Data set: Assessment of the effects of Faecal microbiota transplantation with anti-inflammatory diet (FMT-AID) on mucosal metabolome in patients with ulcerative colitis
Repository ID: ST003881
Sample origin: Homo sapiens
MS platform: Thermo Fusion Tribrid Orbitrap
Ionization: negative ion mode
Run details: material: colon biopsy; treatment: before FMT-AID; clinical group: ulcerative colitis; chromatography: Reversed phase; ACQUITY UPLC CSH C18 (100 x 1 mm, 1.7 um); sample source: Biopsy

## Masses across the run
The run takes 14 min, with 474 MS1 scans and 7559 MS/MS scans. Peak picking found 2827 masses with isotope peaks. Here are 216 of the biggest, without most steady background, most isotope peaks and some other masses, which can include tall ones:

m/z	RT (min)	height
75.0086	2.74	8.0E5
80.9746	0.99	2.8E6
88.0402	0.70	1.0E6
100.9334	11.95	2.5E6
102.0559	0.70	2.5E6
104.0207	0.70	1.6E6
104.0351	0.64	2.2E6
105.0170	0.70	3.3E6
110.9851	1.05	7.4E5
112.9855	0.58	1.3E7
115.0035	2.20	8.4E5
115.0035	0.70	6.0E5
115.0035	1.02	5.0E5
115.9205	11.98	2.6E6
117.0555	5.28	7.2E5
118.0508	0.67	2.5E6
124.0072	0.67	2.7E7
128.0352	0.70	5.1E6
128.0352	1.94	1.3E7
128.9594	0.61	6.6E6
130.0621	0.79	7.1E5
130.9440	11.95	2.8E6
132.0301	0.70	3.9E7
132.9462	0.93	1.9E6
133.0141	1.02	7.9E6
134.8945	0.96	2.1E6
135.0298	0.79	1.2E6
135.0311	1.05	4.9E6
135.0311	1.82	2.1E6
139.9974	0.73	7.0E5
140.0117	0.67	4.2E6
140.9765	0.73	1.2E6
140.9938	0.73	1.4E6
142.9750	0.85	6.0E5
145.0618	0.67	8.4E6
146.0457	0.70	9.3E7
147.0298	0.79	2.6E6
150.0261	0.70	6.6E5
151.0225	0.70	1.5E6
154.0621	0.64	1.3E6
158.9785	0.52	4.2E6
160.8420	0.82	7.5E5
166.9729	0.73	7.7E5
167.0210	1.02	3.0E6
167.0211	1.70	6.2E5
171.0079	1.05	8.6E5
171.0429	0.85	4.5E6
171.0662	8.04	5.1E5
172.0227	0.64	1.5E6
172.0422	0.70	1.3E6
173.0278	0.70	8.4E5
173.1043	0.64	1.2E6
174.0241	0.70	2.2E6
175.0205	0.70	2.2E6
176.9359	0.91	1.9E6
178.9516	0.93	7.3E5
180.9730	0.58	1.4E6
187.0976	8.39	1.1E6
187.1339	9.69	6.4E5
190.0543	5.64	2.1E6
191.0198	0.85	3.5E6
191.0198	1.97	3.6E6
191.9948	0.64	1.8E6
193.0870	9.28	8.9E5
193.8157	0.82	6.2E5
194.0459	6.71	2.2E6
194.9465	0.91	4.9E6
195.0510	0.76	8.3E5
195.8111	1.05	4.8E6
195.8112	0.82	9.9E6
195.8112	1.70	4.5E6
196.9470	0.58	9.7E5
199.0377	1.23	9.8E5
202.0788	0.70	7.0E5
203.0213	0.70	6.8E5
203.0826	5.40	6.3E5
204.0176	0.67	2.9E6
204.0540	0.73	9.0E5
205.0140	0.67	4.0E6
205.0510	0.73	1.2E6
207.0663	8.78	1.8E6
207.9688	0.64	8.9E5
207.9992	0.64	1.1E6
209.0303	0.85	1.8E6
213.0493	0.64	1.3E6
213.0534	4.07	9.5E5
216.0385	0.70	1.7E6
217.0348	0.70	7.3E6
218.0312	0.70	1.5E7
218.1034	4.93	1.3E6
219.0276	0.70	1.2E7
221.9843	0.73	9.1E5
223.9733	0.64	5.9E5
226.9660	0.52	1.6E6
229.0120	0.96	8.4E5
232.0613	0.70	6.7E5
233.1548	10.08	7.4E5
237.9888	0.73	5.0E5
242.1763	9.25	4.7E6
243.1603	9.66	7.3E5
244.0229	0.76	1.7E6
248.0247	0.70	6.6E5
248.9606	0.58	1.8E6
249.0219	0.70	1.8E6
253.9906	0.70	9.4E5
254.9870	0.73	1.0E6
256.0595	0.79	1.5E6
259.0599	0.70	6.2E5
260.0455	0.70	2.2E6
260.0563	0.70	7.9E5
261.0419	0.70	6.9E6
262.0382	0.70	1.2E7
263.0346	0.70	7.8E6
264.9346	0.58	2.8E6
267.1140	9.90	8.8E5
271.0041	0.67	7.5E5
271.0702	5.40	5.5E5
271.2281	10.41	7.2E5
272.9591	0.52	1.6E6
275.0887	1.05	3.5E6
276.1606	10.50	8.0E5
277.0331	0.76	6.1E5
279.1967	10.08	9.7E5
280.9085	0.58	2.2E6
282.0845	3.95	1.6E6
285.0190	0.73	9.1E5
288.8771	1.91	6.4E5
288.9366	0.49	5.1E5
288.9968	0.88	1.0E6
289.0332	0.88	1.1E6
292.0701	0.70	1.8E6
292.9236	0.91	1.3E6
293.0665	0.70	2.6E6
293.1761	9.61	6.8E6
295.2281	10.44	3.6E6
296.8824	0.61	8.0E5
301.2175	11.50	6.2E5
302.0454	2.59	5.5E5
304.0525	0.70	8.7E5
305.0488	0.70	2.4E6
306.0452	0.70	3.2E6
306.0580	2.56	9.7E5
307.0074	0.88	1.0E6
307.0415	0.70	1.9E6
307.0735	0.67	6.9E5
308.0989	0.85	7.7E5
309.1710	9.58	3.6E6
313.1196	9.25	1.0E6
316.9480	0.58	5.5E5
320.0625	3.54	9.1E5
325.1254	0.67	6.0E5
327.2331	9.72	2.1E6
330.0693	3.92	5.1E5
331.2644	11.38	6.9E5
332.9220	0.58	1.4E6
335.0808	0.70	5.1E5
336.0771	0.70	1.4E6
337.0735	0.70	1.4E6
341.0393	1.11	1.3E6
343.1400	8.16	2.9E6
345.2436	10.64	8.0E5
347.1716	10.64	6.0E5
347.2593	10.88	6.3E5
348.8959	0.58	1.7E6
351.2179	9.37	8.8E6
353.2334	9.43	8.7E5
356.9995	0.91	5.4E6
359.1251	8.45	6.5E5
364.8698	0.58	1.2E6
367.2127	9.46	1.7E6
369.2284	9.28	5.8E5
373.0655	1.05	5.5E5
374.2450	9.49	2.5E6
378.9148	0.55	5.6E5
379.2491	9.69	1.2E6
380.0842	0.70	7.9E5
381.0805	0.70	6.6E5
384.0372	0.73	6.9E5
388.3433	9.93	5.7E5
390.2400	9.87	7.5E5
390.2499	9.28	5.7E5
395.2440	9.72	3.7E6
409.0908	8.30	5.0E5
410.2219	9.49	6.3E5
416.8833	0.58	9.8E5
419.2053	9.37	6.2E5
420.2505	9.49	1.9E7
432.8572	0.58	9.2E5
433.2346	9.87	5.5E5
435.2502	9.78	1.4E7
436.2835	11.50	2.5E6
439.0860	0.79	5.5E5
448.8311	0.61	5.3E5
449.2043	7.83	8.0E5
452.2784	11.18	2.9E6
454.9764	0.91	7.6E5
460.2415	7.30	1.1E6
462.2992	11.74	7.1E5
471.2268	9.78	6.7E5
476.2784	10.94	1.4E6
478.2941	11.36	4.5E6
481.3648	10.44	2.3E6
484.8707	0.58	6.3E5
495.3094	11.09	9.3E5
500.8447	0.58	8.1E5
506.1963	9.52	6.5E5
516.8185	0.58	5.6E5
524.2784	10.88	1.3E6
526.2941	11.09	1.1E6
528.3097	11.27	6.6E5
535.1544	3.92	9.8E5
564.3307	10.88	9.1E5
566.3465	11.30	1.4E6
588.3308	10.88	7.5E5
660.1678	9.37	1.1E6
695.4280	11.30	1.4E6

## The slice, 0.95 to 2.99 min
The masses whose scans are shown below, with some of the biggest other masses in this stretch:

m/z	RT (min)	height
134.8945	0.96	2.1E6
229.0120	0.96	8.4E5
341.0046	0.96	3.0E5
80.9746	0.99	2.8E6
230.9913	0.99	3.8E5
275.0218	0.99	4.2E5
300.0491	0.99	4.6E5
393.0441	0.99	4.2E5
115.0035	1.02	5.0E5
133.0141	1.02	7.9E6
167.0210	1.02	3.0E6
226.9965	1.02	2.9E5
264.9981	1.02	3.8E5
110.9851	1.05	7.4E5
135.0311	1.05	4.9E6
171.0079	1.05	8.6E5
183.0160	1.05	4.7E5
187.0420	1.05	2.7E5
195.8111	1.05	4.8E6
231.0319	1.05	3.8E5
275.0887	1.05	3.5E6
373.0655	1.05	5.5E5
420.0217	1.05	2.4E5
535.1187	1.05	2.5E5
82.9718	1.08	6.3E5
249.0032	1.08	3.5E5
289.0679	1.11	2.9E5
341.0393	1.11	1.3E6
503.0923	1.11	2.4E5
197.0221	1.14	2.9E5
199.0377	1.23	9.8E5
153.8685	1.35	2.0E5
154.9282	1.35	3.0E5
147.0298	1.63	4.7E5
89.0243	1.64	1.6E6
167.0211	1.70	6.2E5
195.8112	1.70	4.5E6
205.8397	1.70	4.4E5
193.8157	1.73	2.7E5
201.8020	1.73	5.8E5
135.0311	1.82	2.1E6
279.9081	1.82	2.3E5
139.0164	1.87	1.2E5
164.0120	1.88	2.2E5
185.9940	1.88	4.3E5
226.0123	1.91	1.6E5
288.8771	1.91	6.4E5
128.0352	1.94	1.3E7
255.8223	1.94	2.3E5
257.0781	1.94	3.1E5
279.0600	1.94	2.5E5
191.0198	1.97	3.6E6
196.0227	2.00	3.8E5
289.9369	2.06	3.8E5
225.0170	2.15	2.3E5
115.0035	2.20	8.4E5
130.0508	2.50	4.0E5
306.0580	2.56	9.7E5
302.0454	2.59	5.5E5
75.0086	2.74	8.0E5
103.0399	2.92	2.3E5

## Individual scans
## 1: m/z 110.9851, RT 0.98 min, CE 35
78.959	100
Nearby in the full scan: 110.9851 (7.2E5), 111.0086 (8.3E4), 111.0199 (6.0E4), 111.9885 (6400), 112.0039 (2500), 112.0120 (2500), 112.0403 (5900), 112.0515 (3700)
Mass differences fit CH4O to 78.959. Likely Methyl dihydrogen phosphate, COP(=O)(O)O (CH5O4P, [M-H]-).
Possible structures for CH5O4P [M-H]- (probability):
Methyl dihydrogen phosphate, COP(=O)(O)O (81%)
something else (19%)

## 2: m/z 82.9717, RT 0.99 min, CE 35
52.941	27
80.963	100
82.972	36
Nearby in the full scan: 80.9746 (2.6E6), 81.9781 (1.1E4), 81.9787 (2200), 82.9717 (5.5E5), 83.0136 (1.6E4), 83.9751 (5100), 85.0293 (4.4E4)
Reads as inorganic or metal-containing ion. This scan alone may not settle the call.

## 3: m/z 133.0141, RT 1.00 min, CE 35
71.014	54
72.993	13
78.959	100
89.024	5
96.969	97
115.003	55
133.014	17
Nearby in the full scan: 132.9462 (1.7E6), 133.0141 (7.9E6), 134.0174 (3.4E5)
Mass differences fit H2O to 115.003, C2H4O2 to 72.993. The ion is C4H5O5-. Some main peaks are unassigned, so the spectrum may be mixed.

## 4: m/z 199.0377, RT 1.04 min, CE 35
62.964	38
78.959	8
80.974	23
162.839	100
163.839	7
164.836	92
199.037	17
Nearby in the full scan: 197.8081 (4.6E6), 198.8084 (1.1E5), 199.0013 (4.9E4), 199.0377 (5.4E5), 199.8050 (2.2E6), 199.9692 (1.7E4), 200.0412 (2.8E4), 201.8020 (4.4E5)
Ion C5H12O6P-, likely [M-H]- of C5H13O6P; structure open. Some main peaks are unassigned, so the spectrum may be mixed.

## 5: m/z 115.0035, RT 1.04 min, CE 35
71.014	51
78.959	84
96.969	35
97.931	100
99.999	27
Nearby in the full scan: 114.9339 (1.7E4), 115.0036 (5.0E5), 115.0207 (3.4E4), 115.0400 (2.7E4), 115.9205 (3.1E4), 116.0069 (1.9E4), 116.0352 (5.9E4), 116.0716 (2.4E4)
Appears at about the same time as scan 3, whose fragments include this mass, so it may be a piece broken off in the ion source. Without that clue: Mass differences fit CO2 to 71.014. Best ion formula, uncertain: C4H3O4-. May be an in-source fragment. Some main peaks are unassigned, so the spectrum may be mixed.

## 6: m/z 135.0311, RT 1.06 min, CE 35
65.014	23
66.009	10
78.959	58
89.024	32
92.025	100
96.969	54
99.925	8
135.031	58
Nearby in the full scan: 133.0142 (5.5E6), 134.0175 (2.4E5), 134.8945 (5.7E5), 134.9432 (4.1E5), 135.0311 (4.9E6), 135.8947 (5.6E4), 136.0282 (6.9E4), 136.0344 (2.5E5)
Mass differences fit HNCO to 92.025. The ion is C5H3N4O-.

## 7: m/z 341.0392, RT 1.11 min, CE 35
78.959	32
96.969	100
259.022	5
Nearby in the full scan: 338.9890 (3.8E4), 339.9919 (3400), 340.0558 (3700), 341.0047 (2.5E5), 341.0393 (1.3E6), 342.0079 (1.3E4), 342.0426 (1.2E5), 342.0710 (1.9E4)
Reads as inorganic or metal-containing ion.

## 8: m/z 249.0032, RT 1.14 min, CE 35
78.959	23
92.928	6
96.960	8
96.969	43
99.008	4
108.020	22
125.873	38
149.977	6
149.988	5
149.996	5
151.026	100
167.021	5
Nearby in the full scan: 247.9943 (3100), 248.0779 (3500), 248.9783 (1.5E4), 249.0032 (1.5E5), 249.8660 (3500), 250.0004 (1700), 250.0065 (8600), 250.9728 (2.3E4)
Mass differences fit H3PO4 to 151.026. No formula scored well. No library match.

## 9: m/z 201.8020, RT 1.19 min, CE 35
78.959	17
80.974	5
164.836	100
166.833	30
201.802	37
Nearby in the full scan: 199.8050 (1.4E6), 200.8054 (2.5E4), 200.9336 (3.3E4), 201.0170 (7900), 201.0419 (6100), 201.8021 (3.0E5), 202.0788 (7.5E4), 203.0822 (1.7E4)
Reads as inorganic or metal-containing ion.

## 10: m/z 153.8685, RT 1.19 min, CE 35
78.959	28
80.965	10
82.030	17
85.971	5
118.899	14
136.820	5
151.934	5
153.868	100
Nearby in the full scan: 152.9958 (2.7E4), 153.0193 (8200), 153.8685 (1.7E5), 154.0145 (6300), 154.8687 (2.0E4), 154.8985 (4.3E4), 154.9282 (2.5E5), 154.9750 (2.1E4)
Reads as inorganic or metal-containing ion.

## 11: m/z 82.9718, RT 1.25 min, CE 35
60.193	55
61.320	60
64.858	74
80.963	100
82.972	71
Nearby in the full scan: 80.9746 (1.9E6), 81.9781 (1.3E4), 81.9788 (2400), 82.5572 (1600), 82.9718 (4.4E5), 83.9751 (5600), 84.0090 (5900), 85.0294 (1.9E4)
Reads as inorganic or metal-containing ion. This scan alone may not settle the call.

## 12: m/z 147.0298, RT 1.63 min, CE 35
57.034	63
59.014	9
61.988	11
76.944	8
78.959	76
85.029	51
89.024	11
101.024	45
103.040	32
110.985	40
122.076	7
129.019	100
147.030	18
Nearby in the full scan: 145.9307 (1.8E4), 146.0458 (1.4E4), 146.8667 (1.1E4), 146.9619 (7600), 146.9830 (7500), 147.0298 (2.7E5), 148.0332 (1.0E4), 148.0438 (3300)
The ion is C5H7O5-.

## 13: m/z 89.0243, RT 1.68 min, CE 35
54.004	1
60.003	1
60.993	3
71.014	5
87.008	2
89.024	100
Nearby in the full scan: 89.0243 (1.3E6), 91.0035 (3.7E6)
The ion is C3H5O3-.

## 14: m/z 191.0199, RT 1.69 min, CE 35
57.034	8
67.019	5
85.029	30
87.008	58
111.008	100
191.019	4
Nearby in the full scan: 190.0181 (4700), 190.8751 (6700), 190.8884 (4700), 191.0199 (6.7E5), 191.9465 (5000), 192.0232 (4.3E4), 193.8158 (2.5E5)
[M-H]-, C6H8O7, O=C(O)CC(O)(CC(=O)O)C(=O)O, Citric acid [level 2]. Compound class: Organic acids and derivatives / Carboxylic acids and derivatives.

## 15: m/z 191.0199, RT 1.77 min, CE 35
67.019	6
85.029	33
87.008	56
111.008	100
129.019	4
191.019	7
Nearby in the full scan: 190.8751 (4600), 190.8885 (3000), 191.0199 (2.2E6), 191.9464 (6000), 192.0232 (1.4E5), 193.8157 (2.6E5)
[M-H]- of Citric acid (C6H8O7); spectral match. O=C(O)CC(O)(CC(=O)O)C(=O)O. Belongs to Carboxylic acids and derivatives.

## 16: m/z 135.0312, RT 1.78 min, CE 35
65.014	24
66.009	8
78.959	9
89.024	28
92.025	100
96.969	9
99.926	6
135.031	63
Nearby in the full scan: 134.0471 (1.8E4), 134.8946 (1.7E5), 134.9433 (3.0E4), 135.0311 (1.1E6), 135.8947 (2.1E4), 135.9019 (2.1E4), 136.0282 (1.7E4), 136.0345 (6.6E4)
[M-H]- of C5H4N4O. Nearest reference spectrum Hypoxanthine, O=c1nc[nH]c2nc[nH]c12; the fit is partial, so an isomer is as likely. Belongs to Imidazopyrimidines.

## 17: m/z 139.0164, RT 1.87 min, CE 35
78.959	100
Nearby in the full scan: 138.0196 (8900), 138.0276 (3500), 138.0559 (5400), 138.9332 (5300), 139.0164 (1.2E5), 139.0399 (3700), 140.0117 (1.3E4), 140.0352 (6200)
Ion C3H8O4P-, likely [M-H]- of C3H9O4P; structure open.
Possible structures for C3H9O4P [M-H]- (probability):
Isopropyl dihydrogen phosphate, CC(C)OP(=O)(O)O (42%)
ethyl methyl hydrogen phosphate, CCOP(=O)(O)OC (5%)
propyl dihydrogen phosphate, CCCOP(=O)(O)O (3%)
something else (50%)

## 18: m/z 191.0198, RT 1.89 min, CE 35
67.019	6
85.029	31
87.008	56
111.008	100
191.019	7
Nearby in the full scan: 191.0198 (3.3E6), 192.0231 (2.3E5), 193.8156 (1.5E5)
Putatively Citric acid (C6H8O7, [M-H]-): O=C(O)CC(O)(CC(=O)O)C(=O)O. Compound class: Organic acids and derivatives / Carboxylic acids and derivatives.

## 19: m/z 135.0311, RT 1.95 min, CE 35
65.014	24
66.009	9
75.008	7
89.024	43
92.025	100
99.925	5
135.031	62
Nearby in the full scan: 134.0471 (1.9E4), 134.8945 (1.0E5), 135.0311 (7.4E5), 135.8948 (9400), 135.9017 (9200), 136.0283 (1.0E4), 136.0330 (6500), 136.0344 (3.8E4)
The ion is C5H3N4O-.

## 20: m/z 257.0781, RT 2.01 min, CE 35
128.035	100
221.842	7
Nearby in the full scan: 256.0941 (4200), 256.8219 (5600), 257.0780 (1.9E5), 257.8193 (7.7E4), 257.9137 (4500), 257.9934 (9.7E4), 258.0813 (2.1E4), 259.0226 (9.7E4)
The ion is C10H13N2O6-.

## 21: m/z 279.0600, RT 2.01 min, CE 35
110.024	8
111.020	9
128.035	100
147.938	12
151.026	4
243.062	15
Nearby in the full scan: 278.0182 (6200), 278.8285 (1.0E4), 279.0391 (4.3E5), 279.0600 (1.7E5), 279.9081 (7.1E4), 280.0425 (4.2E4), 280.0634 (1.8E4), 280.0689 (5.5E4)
The ion is C10H12N2NaO6-. This ion alone may not settle the call.

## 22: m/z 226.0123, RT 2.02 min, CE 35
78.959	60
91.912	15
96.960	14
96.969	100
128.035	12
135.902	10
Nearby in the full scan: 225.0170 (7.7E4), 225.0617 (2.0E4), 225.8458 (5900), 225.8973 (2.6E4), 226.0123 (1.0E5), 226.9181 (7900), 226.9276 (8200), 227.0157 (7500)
Ion C5H9NO7P-, likely [M-H]- of C5H10NO7P; structure open. Likely class: Carboxylic acids and derivatives.
Possible structures for C5H10NO7P [M-H]- (probability):
gamma-Glutamyl phosphate, NC(CCC(=O)OP(=O)(O)O)C(=O)O (29%)
something else (71%)

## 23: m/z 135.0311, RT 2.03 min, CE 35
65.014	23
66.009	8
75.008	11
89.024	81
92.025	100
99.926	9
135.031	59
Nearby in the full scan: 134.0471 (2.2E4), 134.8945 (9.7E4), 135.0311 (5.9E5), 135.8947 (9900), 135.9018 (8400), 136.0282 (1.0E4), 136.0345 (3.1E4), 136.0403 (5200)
The ion is C5H3N4O-.

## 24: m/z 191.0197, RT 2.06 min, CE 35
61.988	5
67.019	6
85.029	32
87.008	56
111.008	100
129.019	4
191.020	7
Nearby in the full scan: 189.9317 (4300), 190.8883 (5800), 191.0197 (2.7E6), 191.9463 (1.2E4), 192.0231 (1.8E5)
C6H8O7, seen as [M-H]-. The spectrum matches Citric acid, O=C(O)CC(O)(CC(=O)O)C(=O)O (MSI level 2). (Carboxylic acids and derivatives)

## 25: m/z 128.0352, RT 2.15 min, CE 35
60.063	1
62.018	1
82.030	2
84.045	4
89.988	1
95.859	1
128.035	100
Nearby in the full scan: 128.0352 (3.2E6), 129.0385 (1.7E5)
The ion is C5H6NO3-.

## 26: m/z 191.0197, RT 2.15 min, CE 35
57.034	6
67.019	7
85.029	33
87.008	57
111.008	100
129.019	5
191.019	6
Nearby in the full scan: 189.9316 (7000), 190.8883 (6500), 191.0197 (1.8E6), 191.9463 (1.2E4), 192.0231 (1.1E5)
[M-H]-, C6H8O7, O=C(O)CC(O)(CC(=O)O)C(=O)O, Citric acid [level 2]. Class: Organic acids and derivatives / Carboxylic acids and derivatives.

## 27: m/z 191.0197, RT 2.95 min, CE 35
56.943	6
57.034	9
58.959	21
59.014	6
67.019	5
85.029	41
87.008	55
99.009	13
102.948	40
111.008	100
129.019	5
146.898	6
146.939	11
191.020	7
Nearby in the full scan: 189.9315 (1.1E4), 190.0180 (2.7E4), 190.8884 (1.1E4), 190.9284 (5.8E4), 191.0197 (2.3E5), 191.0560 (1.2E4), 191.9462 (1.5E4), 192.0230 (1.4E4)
Citric acid, C6H8O7, [M-H]-, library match (level 2). SMILES O=C(O)CC(O)(CC(=O)O)C(=O)O. (Organic acids and derivatives / Carboxylic acids and derivatives)

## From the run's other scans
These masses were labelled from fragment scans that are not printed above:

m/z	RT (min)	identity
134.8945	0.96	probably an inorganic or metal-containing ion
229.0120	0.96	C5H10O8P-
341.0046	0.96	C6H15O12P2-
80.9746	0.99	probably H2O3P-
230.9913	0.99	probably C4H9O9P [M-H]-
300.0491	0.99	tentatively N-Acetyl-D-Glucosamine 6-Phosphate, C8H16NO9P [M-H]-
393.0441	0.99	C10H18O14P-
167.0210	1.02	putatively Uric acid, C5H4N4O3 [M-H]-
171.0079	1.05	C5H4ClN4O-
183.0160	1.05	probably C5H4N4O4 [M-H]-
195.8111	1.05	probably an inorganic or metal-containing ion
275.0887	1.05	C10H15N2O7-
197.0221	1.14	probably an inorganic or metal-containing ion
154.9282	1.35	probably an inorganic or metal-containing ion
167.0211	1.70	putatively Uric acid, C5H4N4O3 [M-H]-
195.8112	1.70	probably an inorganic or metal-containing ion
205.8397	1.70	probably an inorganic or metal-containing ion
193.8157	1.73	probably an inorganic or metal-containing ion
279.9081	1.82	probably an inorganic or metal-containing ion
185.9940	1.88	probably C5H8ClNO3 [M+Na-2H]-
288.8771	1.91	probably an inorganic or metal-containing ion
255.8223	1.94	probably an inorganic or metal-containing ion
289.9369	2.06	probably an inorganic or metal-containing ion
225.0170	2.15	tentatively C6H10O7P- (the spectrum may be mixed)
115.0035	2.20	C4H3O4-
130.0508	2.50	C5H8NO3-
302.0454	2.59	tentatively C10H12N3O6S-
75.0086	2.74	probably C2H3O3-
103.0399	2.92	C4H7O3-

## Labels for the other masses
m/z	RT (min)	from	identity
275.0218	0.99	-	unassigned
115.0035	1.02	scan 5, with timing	C4H3O4-, probably an in-source fragment of the molecule that gives 133.0141 (C4H5O5-)
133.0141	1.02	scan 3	probably C4H5O5- (the spectrum may be mixed)
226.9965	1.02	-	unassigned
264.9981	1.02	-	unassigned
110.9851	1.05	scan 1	likely Methyl dihydrogen phosphate, CH5O4P [M-H]-
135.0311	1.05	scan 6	probably C5H3N4O-
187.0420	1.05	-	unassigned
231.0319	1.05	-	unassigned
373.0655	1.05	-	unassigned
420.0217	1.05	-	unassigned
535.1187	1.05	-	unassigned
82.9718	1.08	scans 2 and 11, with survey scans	probably an isotope peak of 80.9746
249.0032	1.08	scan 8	unassigned
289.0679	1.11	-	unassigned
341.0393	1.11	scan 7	probably an inorganic or metal-containing ion
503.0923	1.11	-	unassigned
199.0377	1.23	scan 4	probably C5H13O6P [M-H]- (the spectrum may be mixed)
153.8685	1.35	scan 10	probably an inorganic or metal-containing ion
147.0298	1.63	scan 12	C5H7O5-
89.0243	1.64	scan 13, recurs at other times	C3H5O3- (perhaps background, or a peak's tail)
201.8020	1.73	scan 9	probably an inorganic or metal-containing ion
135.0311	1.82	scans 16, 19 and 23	tentatively Hypoxanthine or an isomer, C5H4N4O [M-H]-
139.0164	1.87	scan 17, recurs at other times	probably C3H9O4P [M-H]- (perhaps background, or a peak's tail)
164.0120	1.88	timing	probably [M-H]- of the molecule that gives 185.9940 (C5H8ClNO3)
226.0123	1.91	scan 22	probably C5H10NO7P [M-H]-
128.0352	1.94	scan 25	C5H6NO3-, which with 196.0227, 257.0781 and 279.0600 fits [M-H]- of C5H7NO3
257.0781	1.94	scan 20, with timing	probably [2M-H]- of the molecule that gives 128.0352 (C5H7NO3)
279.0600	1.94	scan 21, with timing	probably [2M+Na-2H]- of the molecule that gives 128.0352 (C5H7NO3)
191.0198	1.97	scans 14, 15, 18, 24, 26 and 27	putatively Citric acid, C6H8O7 [M-H]-
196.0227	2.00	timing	probably [M-H+HCOONa]- of the molecule that gives 128.0352 (C5H7NO3)
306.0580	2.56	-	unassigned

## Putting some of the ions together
- At 1.88 min, 2 masses probably come from one molecule, C5H8ClNO3: 185.9940 [M+Na-2H]- and 164.0120 [M-H]-.
- At 1.94 min, 4 masses probably come from one molecule, C5H7NO3: 128.0352 [M-H]-, 196.0227 [M-H+HCOONa]-, 257.0781 [2M-H]- and 279.0600 [2M+Na-2H]-.